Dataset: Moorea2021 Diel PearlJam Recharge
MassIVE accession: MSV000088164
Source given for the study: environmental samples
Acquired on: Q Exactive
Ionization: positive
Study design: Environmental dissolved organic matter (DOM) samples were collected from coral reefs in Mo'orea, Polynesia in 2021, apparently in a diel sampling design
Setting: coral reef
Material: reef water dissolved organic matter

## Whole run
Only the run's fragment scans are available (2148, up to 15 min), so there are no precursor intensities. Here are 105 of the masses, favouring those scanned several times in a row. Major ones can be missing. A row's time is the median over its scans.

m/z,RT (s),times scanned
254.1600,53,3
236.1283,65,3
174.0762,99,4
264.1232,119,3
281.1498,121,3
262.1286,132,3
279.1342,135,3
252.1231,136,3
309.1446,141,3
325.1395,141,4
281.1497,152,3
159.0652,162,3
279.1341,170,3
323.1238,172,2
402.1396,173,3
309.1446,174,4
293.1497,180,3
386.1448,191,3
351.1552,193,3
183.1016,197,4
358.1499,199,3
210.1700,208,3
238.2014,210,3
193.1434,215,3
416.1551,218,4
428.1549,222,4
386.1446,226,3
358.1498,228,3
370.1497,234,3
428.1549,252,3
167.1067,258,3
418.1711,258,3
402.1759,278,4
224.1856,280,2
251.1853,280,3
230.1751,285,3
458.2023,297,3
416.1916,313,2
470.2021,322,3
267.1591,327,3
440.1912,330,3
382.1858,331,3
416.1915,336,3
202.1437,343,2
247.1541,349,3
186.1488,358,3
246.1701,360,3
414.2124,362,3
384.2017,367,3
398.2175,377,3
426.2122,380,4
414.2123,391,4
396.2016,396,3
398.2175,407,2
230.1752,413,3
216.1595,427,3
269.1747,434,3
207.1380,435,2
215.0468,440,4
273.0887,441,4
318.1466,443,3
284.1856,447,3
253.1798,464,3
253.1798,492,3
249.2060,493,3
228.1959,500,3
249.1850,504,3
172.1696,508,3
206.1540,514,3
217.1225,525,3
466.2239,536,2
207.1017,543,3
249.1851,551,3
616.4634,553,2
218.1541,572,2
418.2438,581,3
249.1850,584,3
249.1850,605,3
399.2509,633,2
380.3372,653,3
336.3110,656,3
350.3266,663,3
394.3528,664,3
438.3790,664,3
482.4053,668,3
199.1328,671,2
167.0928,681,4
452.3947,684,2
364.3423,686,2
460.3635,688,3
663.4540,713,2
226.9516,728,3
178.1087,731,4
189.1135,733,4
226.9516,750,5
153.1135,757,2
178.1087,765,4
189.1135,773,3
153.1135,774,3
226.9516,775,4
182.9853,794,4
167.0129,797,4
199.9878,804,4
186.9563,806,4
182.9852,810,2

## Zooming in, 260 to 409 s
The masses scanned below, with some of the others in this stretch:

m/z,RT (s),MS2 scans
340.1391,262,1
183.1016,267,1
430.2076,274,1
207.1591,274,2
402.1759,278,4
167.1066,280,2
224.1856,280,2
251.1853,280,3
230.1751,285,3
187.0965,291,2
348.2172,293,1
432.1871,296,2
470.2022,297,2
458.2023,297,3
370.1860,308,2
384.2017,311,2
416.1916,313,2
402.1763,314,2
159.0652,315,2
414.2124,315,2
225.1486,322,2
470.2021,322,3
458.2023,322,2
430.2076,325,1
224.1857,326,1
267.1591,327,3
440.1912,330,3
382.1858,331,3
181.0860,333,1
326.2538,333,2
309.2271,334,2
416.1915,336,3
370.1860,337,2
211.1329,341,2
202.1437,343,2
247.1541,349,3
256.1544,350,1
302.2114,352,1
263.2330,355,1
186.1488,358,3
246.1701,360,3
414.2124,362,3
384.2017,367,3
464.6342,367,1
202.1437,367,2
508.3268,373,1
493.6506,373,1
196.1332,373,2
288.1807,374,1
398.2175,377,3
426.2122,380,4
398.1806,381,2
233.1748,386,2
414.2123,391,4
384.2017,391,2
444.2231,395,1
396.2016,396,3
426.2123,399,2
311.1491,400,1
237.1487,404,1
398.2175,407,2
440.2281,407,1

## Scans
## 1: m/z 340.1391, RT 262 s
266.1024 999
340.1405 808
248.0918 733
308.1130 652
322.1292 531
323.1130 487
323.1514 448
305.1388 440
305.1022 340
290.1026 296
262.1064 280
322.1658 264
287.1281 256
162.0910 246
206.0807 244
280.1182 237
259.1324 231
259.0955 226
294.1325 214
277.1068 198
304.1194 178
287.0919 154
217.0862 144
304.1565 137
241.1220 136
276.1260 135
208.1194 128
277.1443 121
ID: Ion formula C16H22NO7+; adduct and structure open.
Peak assignments:
m/z 340.1405 C16H22NO7+ precursor
m/z 323.1130 C16H19O7+
m/z 322.1292 C16H20NO6+
m/z 308.1130 C15H18NO6+
m/z 305.1022 C16H17O6+
m/z 290.1026 C15H16NO5+
m/z 287.0919 C16H15O5+
m/z 280.1182 C14H18NO5+
m/z 277.1068 C15H17O5+
m/z 266.1024 C13H16NO5+
m/z 248.0918 C13H14NO4+
m/z 217.0862 C13H13O3+
m/z 206.0807 C11H12NO3+
m/z 162.0910 C10H12NO+

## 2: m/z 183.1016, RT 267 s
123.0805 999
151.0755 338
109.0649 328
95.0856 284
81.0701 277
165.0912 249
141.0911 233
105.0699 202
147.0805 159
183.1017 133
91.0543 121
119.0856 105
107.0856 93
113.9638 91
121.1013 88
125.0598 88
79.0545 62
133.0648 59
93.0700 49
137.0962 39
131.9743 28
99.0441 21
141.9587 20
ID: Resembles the [M+H]+ spectrum of Cantharidin (CC12C(=O)OC(=O)C1(C)C1CCC2O1, m/z 197.0808); the precursor differs by +H2 -O. Ion C10H15O3+, neutral C10H14O3. The formula is firmer than the structure.
Peak assignments:
m/z 183.1017 C10H15O3+ precursor
m/z 165.0912 C10H13O2+
m/z 151.0755 C9H11O2+
m/z 141.0911 C8H13O2+
m/z 137.0962 C9H13O+
m/z 133.0648 C9H9O+
m/z 125.0598 C7H9O2+
m/z 123.0805 C8H11O+
m/z 119.0856 C9H11+
m/z 109.0649 C7H9O+
m/z 107.0856 C8H11+
m/z 105.0699 C8H9+
m/z 95.0856 C7H11+
m/z 93.0700 C7H9+
m/z 91.0543 C7H7+
m/z 81.0701 C6H9+
m/z 79.0545 C6H7+

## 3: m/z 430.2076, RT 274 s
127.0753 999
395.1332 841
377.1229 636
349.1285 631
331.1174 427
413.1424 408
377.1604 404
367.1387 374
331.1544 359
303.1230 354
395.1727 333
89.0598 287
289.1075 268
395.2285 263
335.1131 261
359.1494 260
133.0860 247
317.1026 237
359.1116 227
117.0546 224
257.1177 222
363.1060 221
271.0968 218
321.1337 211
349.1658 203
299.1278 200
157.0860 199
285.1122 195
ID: C20H32NO9+; most likely C20H28O9 as [M+NH4]+. No structure assigned.
Peak assignments:
m/z 377.1604 C20H25O7+
m/z 367.1387 C18H23O8+
m/z 359.1494 C20H23O6+
m/z 349.1658 C19H25O6+
m/z 349.1285 C18H21O7+
m/z 335.1131 C17H19O7+
m/z 331.1544 C19H23O5+
m/z 331.1174 C18H19O6+
m/z 321.1337 C17H21O6+
m/z 317.1026 C17H17O6+
m/z 303.1230 C17H19O5+
m/z 299.1278 C18H19O4+
m/z 285.1122 C17H17O4+
m/z 157.0860 C8H13O3+
m/z 133.0860 C6H13O3+
m/z 127.0753 C7H11O2+
m/z 117.0546 C5H9O3+
m/z 89.0598 C4H9O2+

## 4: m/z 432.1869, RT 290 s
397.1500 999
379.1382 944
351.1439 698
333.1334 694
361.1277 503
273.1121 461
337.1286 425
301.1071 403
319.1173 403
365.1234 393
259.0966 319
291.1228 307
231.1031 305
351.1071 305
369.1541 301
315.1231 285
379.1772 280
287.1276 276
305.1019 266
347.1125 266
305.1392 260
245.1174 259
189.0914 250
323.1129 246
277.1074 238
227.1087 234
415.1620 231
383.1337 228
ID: C19H30NO10+; most likely C19H26O10 as [M+NH4]+. No structure assigned.
Peak assignments:
m/z 397.1500 C19H25O9+
m/z 383.1337 C18H23O9+
m/z 379.1382 C19H23O8+
m/z 369.1541 C18H25O8+
m/z 365.1234 C18H21O8+
m/z 361.1277 C19H21O7+
m/z 351.1439 C18H23O7+
m/z 351.1071 C17H19O8+
m/z 347.1125 C18H19O7+
m/z 337.1286 C17H21O7+
m/z 333.1334 C18H21O6+
m/z 323.1129 C16H19O7+
m/z 319.1173 C17H19O6+
m/z 315.1231 C18H19O5+
m/z 305.1392 C17H21O5+
m/z 305.1019 C16H17O6+
m/z 301.1071 C17H17O5+
m/z 291.1228 C16H19O5+
m/z 287.1276 C17H19O4+
m/z 273.1121 C16H17O4+
m/z 189.0914 C12H13O2+

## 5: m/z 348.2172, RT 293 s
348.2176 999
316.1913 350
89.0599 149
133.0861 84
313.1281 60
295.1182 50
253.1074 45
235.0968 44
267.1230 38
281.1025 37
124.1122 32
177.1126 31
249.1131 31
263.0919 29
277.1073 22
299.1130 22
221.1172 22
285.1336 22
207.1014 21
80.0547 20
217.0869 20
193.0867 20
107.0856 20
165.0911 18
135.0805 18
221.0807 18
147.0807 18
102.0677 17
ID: C20H30NO4+; most likely C20H29NO4 as [M+H]+. No structure assigned.
Peak assignments:
m/z 348.2176 C20H30NO4+ precursor
m/z 316.1913 C19H26NO3+
m/z 249.1131 C14H17O4+
m/z 235.0968 C13H15O4+
m/z 221.1172 C13H17O3+
m/z 221.0807 C12H13O4+
m/z 217.0869 C13H13O3+
m/z 207.1014 C12H15O3+
m/z 193.0867 C11H13O3+
m/z 165.0911 C10H13O2+
m/z 147.0807 C10H11O+
m/z 135.0805 C9H11O+
m/z 124.1122 C8H14N+
m/z 107.0856 C8H11+

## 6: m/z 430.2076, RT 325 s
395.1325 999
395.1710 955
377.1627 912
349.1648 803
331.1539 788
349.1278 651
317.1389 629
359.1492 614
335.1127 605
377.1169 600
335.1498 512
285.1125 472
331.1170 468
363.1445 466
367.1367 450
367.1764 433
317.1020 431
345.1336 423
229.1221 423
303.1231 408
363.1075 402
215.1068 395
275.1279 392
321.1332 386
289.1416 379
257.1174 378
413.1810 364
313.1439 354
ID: C20H32NO9+; most likely C20H28O9 as [M+NH4]+. No structure assigned.
Peak assignments:
m/z 413.1810 C20H29O9+
m/z 395.1710 C20H27O8+
m/z 367.1764 C19H27O7+
m/z 363.1445 C19H23O7+
m/z 359.1492 C20H23O6+
m/z 349.1648 C19H25O6+
m/z 349.1278 C18H21O7+
m/z 345.1336 C19H21O6+
m/z 335.1498 C18H23O6+
m/z 335.1127 C17H19O7+
m/z 331.1539 C19H23O5+
m/z 331.1170 C18H19O6+
m/z 321.1332 C17H21O6+
m/z 317.1389 C18H21O5+
m/z 317.1020 C17H17O6+
m/z 313.1439 C19H21O4+
m/z 303.1231 C17H19O5+
m/z 285.1125 C17H17O4+
m/z 229.1221 C15H17O2+
m/z 215.1068 C14H15O2+

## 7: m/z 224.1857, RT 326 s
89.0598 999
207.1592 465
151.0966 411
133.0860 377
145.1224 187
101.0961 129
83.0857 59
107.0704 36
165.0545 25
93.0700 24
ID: Best structure, with high confidence: Triethylene glycol monobutyl ether, CCCCOCCOCCOCCO (C10H22O4, [M+NH4]+).
Structure candidates for C10H22O4 [M+NH4]+, most likely first:
Triethylene glycol monobutyl ether, CCCCOCCOCCOCCO (0.96)
not listed (0.04)
Peak assignments:
m/z 207.1592 C10H23O4+
m/z 151.0966 C6H15O4+
m/z 145.1224 C8H17O2+
m/z 101.0961 C6H13O+
m/z 89.0598 C4H9O2+
m/z 83.0857 C6H11+

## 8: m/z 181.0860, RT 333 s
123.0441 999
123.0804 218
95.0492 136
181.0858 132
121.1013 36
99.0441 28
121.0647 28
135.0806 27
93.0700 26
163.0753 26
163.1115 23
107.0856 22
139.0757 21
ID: Level 3: related to the [M+H]+ ion of Vanillin, COc1cc(C=O)ccc1O, with +C2H4 (+28.0313 Da). So [M+H]+ of C10H12O3. The formula is firmer than the structure.
Peak assignments:
m/z 181.0858 C10H13O3+ precursor
m/z 163.0753 C10H11O2+
m/z 139.0757 C8H11O2+
m/z 135.0806 C9H11O+
m/z 123.0804 C8H11O+
m/z 123.0441 C7H7O2+
m/z 107.0856 C8H11+
m/z 99.0441 C5H7O2+
m/z 95.0492 C6H7O+
m/z 93.0700 C7H9+

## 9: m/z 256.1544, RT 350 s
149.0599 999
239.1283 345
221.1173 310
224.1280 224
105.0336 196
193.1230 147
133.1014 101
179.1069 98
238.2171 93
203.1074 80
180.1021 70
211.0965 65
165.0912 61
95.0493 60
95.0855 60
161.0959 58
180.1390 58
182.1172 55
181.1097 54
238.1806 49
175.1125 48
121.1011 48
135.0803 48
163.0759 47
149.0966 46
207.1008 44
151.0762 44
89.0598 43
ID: Ion formula C13H22NO4+; adduct and structure open.
Peak assignments:
m/z 239.1283 C13H19O4+
m/z 224.1280 C12H18NO3+
m/z 221.1173 C13H17O3+
m/z 211.0965 C11H15O4+
m/z 207.1008 C12H15O3+
m/z 203.1074 C13H15O2+
m/z 193.1230 C12H17O2+
m/z 182.1172 C10H16NO2+
m/z 180.1390 C11H18NO+
m/z 180.1021 C10H14NO2+
m/z 179.1069 C11H15O2+
m/z 175.1125 C12H15O+
m/z 165.0912 C10H13O2+
m/z 163.0759 C10H11O2+
m/z 161.0959 C11H13O+
m/z 151.0762 C9H11O2+
m/z 149.0966 C10H13O+
m/z 135.0803 C9H11O+
m/z 133.1014 C10H13+
m/z 121.1011 C9H13+
m/z 105.0336 C7H5O+
m/z 95.0855 C7H11+
m/z 95.0493 C6H7O+
m/z 89.0598 C4H9O2+

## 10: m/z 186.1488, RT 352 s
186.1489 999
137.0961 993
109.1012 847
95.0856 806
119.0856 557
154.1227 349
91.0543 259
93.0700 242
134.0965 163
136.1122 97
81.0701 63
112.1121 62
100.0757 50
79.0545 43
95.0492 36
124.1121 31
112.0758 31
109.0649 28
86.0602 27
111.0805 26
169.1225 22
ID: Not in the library, but it fragments like gabapentin (NCC1(CC(=O)O)CCCCC1) offset by +14.0157 = +CH2. Formula C10H19NO2, [M+H]+. The link is tentative.
Peak assignments:
m/z 186.1489 C10H20NO2+ precursor
m/z 154.1227 C9H16NO+
m/z 137.0961 C9H13O+
m/z 136.1122 C9H14N+
m/z 124.1121 C8H14N+
m/z 119.0856 C9H11+
m/z 112.1121 C7H14N+
m/z 109.1012 C8H13+
m/z 95.0856 C7H11+
m/z 93.0700 C7H9+
m/z 91.0543 C7H7+
m/z 81.0701 C6H9+
m/z 79.0545 C6H7+

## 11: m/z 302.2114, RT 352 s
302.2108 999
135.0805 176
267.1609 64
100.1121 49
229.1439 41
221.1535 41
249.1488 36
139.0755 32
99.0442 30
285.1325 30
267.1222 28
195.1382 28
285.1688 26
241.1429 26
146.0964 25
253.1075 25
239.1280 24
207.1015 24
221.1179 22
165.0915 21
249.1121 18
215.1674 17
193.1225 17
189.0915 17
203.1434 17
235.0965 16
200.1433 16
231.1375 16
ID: Tentative composition C19H28NO2+.
Peak assignments:
m/z 302.2108 C19H28NO2+ precursor
m/z 231.1375 C15H19O2+
m/z 221.1535 C14H21O2+
m/z 203.1434 C14H19O+
m/z 200.1433 C14H18N+
m/z 195.1382 C12H19O2+
m/z 193.1225 C12H17O2+
m/z 189.0915 C12H13O2+
m/z 165.0915 C10H13O2+
m/z 146.0964 C10H12N+
m/z 139.0755 C8H11O2+
m/z 135.0805 C9H11O+
m/z 100.1121 C6H14N+
m/z 99.0442 C5H7O2+

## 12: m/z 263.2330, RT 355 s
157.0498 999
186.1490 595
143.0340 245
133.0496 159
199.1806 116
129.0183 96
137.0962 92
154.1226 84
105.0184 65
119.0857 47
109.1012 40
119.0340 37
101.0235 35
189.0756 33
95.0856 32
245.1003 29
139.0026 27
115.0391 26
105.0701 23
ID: Unassigned.

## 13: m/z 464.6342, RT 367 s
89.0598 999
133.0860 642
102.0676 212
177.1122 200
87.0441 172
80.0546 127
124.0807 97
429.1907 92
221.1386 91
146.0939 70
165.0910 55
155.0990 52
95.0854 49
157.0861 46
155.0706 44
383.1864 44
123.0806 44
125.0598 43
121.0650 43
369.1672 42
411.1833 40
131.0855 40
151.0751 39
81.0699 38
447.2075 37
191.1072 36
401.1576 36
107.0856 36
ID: Low-mass fragments fit 133.0860 C6H13O3+, 89.0598 C4H9O2+, 87.0441 C4H7O2+. Possible markers: 133.0860 (polyethylene glycol unit), 89.0598 (polyethylene glycol unit).

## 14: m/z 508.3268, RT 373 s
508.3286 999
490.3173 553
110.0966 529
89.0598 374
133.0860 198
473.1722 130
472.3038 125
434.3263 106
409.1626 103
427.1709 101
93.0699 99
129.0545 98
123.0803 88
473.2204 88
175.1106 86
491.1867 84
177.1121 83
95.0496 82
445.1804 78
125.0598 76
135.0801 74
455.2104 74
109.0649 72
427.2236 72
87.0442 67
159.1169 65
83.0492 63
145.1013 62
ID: Ion formula C28H46NO7+; adduct and structure open.
Peak assignments:
m/z 508.3286 C28H46NO7+ precursor
m/z 490.3173 C28H44NO6+
m/z 434.3263 C26H44NO4+
m/z 159.1169 C12H15+
m/z 145.1013 C11H13+
m/z 135.0801 C9H11O+
m/z 129.0545 C6H9O3+
m/z 125.0598 C7H9O2+
m/z 123.0803 C8H11O+
m/z 110.0966 C7H12N+
m/z 109.0649 C7H9O+
m/z 95.0496 C6H7O+
m/z 93.0699 C7H9+
m/z 87.0442 C4H7O2+
m/z 83.0492 C5H7O+

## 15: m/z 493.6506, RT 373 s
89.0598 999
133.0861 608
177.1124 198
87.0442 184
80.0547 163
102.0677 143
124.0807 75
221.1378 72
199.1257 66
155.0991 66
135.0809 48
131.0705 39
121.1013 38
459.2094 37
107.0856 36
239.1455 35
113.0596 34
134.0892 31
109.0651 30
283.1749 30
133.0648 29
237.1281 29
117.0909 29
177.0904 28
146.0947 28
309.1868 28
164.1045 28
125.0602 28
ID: Low-mass fragments fit 133.0861 C6H13O3+, 89.0598 C4H9O2+, 87.0442 C4H7O2+. Possible markers: 133.0861 (polyethylene glycol unit), 89.0598 (polyethylene glycol unit).

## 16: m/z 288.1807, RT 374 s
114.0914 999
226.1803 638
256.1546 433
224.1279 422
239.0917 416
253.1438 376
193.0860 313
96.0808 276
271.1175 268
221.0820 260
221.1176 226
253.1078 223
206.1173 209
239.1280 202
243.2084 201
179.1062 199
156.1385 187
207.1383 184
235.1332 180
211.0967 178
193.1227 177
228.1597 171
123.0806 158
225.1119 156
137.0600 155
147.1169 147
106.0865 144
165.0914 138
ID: C14H26NO5+; most likely C14H25NO5 as [M+H]+. No structure assigned.
Peak assignments:
m/z 256.1546 C13H22NO4+
m/z 253.1438 C14H21O4+
m/z 239.1280 C13H19O4+
m/z 235.1332 C14H19O3+
m/z 228.1597 C12H22NO3+
m/z 226.1803 C13H24NO2+
m/z 225.1119 C12H17O4+
m/z 224.1279 C12H18NO3+
m/z 221.1176 C13H17O3+
m/z 211.0967 C11H15O4+
m/z 207.1383 C13H19O2+
m/z 206.1173 C12H16NO2+
m/z 193.1227 C12H17O2+
m/z 193.0860 C11H13O3+
m/z 179.1062 C11H15O2+
m/z 156.1385 C9H18NO+
m/z 147.1169 C11H15+
m/z 137.0600 C8H9O2+
m/z 123.0806 C8H11O+
m/z 114.0914 C6H12NO+
m/z 106.0865 C4H12NO2+
m/z 96.0808 C6H10N+

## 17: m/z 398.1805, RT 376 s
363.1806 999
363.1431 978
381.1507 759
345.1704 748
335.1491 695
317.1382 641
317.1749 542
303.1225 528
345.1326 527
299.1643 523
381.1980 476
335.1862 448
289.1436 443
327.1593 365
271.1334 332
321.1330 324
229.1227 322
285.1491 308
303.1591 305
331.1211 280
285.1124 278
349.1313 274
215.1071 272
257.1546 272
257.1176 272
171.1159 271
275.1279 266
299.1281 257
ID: C19H28NO8+; most likely C19H24O8 as [M+NH4]+. No structure assigned.
Peak assignments:
m/z 363.1431 C19H23O7+
m/z 345.1326 C19H21O6+
m/z 335.1491 C18H23O6+
m/z 321.1330 C17H21O6+
m/z 317.1382 C18H21O5+
m/z 303.1591 C18H23O4+
m/z 303.1225 C17H19O5+
m/z 299.1281 C18H19O4+
m/z 289.1436 C17H21O4+
m/z 285.1491 C18H21O3+
m/z 285.1124 C17H17O4+
m/z 275.1279 C16H19O4+
m/z 271.1334 C17H19O3+
m/z 257.1546 C17H21O2+
m/z 257.1176 C16H17O3+
m/z 229.1227 C15H17O2+
m/z 215.1071 C14H15O2+

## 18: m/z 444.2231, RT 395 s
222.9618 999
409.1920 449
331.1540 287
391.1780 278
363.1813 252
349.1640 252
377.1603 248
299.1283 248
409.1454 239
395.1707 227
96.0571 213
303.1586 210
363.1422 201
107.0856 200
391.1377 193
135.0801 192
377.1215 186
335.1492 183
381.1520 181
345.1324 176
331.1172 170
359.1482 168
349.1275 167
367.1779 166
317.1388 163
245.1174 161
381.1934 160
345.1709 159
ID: C21H34NO9+; most likely C21H30O9 as [M+NH4]+. No structure assigned.
Peak assignments:
m/z 395.1707 C20H27O8+
m/z 377.1603 C20H25O7+
m/z 363.1813 C20H27O6+
m/z 359.1482 C20H23O6+
m/z 349.1640 C19H25O6+
m/z 349.1275 C18H21O7+
m/z 345.1709 C20H25O5+
m/z 335.1492 C18H23O6+
m/z 331.1540 C19H23O5+
m/z 331.1172 C18H19O6+
m/z 317.1388 C18H21O5+
m/z 303.1586 C18H23O4+
m/z 299.1283 C18H19O4+
m/z 135.0801 C9H11O+
m/z 107.0856 C8H11+

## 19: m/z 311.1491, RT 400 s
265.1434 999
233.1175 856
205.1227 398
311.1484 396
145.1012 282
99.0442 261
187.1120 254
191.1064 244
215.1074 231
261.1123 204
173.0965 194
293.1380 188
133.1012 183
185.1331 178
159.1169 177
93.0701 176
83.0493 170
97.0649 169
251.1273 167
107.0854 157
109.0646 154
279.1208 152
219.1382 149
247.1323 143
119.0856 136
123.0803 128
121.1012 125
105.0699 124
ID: Ion formula C16H23O6+; adduct and structure open.
Peak assignments:
m/z 311.1484 C16H23O6+ precursor
m/z 293.1380 C16H21O5+
m/z 265.1434 C15H21O4+
m/z 261.1123 C15H17O4+
m/z 251.1273 C14H19O4+
m/z 247.1323 C15H19O3+
m/z 233.1175 C14H17O3+
m/z 219.1382 C14H19O2+
m/z 215.1074 C14H15O2+
m/z 205.1227 C13H17O2+
m/z 191.1064 C12H15O2+
m/z 187.1120 C13H15O+
m/z 185.1331 C14H17+
m/z 173.0965 C12H13O+
m/z 159.1169 C12H15+
m/z 145.1012 C11H13+
m/z 133.1012 C10H13+
m/z 123.0803 C8H11O+
m/z 121.1012 C9H13+
m/z 119.0856 C9H11+
m/z 109.0646 C7H9O+
m/z 107.0854 C8H11+
m/z 105.0699 C8H9+
m/z 99.0442 C5H7O2+
m/z 97.0649 C6H9O+
m/z 93.0701 C7H9+
m/z 83.0493 C5H7O+

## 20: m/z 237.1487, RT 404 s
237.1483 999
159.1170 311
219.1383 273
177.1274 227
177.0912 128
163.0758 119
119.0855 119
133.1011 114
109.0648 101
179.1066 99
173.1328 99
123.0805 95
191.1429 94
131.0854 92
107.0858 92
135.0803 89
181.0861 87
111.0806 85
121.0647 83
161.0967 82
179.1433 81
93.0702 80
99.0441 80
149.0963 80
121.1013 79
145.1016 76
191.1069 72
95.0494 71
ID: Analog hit: parthenolide | C=C1C(=O)OC2C1CCC(C)=CCCC1(C)OC21 | [M+H]+ | delta -12.0000 | -C. That gives C14H20O3 ([M+H]+). The formula is firmer than the structure.
Peak assignments:
m/z 237.1483 C14H21O3+ precursor
m/z 219.1383 C14H19O2+
m/z 191.1429 C13H19O+
m/z 191.1069 C12H15O2+
m/z 179.1066 C11H15O2+
m/z 177.1274 C12H17O+
m/z 177.0912 C11H13O2+
m/z 173.1328 C13H17+
m/z 163.0758 C10H11O2+
m/z 161.0967 C11H13O+
m/z 159.1170 C12H15+
m/z 149.0963 C10H13O+
m/z 145.1016 C11H13+
m/z 135.0803 C9H11O+
m/z 133.1011 C10H13+
m/z 131.0854 C10H11+
m/z 123.0805 C8H11O+
m/z 121.1013 C9H13+
m/z 121.0647 C8H9O+
m/z 119.0855 C9H11+
m/z 111.0806 C7H11O+
m/z 109.0648 C7H9O+
m/z 107.0858 C8H11+
m/z 93.0702 C7H9+

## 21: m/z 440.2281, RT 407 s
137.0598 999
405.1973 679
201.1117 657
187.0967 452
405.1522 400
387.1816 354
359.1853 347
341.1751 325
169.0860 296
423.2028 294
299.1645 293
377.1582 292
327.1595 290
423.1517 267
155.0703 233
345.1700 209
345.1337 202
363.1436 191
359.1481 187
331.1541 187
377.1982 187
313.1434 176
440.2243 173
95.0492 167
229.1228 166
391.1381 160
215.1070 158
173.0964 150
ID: C22H34NO8+; most likely C22H30O8 as [M+NH4]+. No structure assigned.
Peak assignments:
m/z 440.2243 C22H34NO8+ precursor
m/z 423.2028 C22H31O8+
m/z 387.1816 C22H27O6+
m/z 363.1436 C19H23O7+
m/z 359.1853 C21H27O5+
m/z 345.1700 C20H25O5+
m/z 345.1337 C19H21O6+
m/z 341.1751 C21H25O4+
m/z 331.1541 C19H23O5+
m/z 327.1595 C20H23O4+
m/z 313.1434 C19H21O4+
m/z 299.1645 C19H23O3+
m/z 229.1228 C15H17O2+
m/z 215.1070 C14H15O2+
m/z 201.1117 C10H17O4+
m/z 187.0967 C9H15O4+
m/z 173.0964 C12H13O+
m/z 169.0860 C9H13O3+
m/z 155.0703 C8H11O3+
m/z 137.0598 C8H9O2+
m/z 95.0492 C6H7O+

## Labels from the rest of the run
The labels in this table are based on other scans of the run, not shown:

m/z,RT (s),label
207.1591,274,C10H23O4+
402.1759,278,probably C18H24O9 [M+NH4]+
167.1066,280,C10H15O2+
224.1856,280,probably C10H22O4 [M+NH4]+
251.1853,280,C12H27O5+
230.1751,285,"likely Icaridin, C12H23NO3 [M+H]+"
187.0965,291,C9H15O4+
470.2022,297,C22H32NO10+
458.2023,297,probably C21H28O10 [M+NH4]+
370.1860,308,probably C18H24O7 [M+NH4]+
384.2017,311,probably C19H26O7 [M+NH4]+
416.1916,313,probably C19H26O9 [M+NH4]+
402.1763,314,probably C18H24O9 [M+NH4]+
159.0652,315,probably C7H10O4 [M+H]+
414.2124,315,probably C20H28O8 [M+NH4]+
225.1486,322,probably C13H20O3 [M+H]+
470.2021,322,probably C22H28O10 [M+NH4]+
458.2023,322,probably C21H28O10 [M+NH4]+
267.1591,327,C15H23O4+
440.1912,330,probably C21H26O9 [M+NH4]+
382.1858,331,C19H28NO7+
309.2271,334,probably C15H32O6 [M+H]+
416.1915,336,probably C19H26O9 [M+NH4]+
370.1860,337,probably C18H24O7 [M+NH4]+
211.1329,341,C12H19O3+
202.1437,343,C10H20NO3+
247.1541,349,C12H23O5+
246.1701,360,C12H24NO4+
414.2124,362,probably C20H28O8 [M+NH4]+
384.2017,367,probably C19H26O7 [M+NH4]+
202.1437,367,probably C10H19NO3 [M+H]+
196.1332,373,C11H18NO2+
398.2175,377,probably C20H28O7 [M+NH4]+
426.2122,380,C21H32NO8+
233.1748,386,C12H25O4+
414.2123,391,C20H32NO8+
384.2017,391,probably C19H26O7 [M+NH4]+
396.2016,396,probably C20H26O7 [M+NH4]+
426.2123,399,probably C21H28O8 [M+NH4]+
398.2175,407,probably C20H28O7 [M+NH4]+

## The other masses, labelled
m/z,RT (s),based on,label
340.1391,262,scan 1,C16H22NO7+
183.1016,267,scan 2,probably C10H14O3 [M+H]+
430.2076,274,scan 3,probably C20H28O9 [M+NH4]+
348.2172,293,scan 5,probably C20H29NO4 [M+H]+
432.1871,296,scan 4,probably C19H26O10 [M+NH4]+
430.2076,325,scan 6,probably C20H28O9 [M+NH4]+
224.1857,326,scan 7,"Triethylene glycol monobutyl ether, C10H22O4 [M+NH4]+, usually a lab contaminant"
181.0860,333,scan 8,probably C10H12O3 [M+H]+
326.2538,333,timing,probably [M+NH4]+ of the molecule that gives 309.2271 (C15H32O6)
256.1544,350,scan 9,C13H22NO4+
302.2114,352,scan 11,tentatively C19H28NO2+
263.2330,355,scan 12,unassigned
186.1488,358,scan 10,probably C10H19NO2 [M+H]+
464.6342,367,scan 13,unassigned
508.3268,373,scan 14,C28H46NO7+
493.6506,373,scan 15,unassigned
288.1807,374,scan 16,probably C14H25NO5 [M+H]+
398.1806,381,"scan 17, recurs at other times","probably C19H24O8 [M+NH4]+ (perhaps background, or a peak's tail)"
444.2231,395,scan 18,probably C21H30O9 [M+NH4]+
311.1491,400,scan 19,C16H23O6+
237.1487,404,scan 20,probably C14H20O3 [M+H]+
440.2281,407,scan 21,probably C22H30O8 [M+NH4]+

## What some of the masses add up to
- At 334 s, 2 masses probably come from one molecule, C15H32O6: 309.2271 [M+H]+ and 326.2538 [M+NH4]+.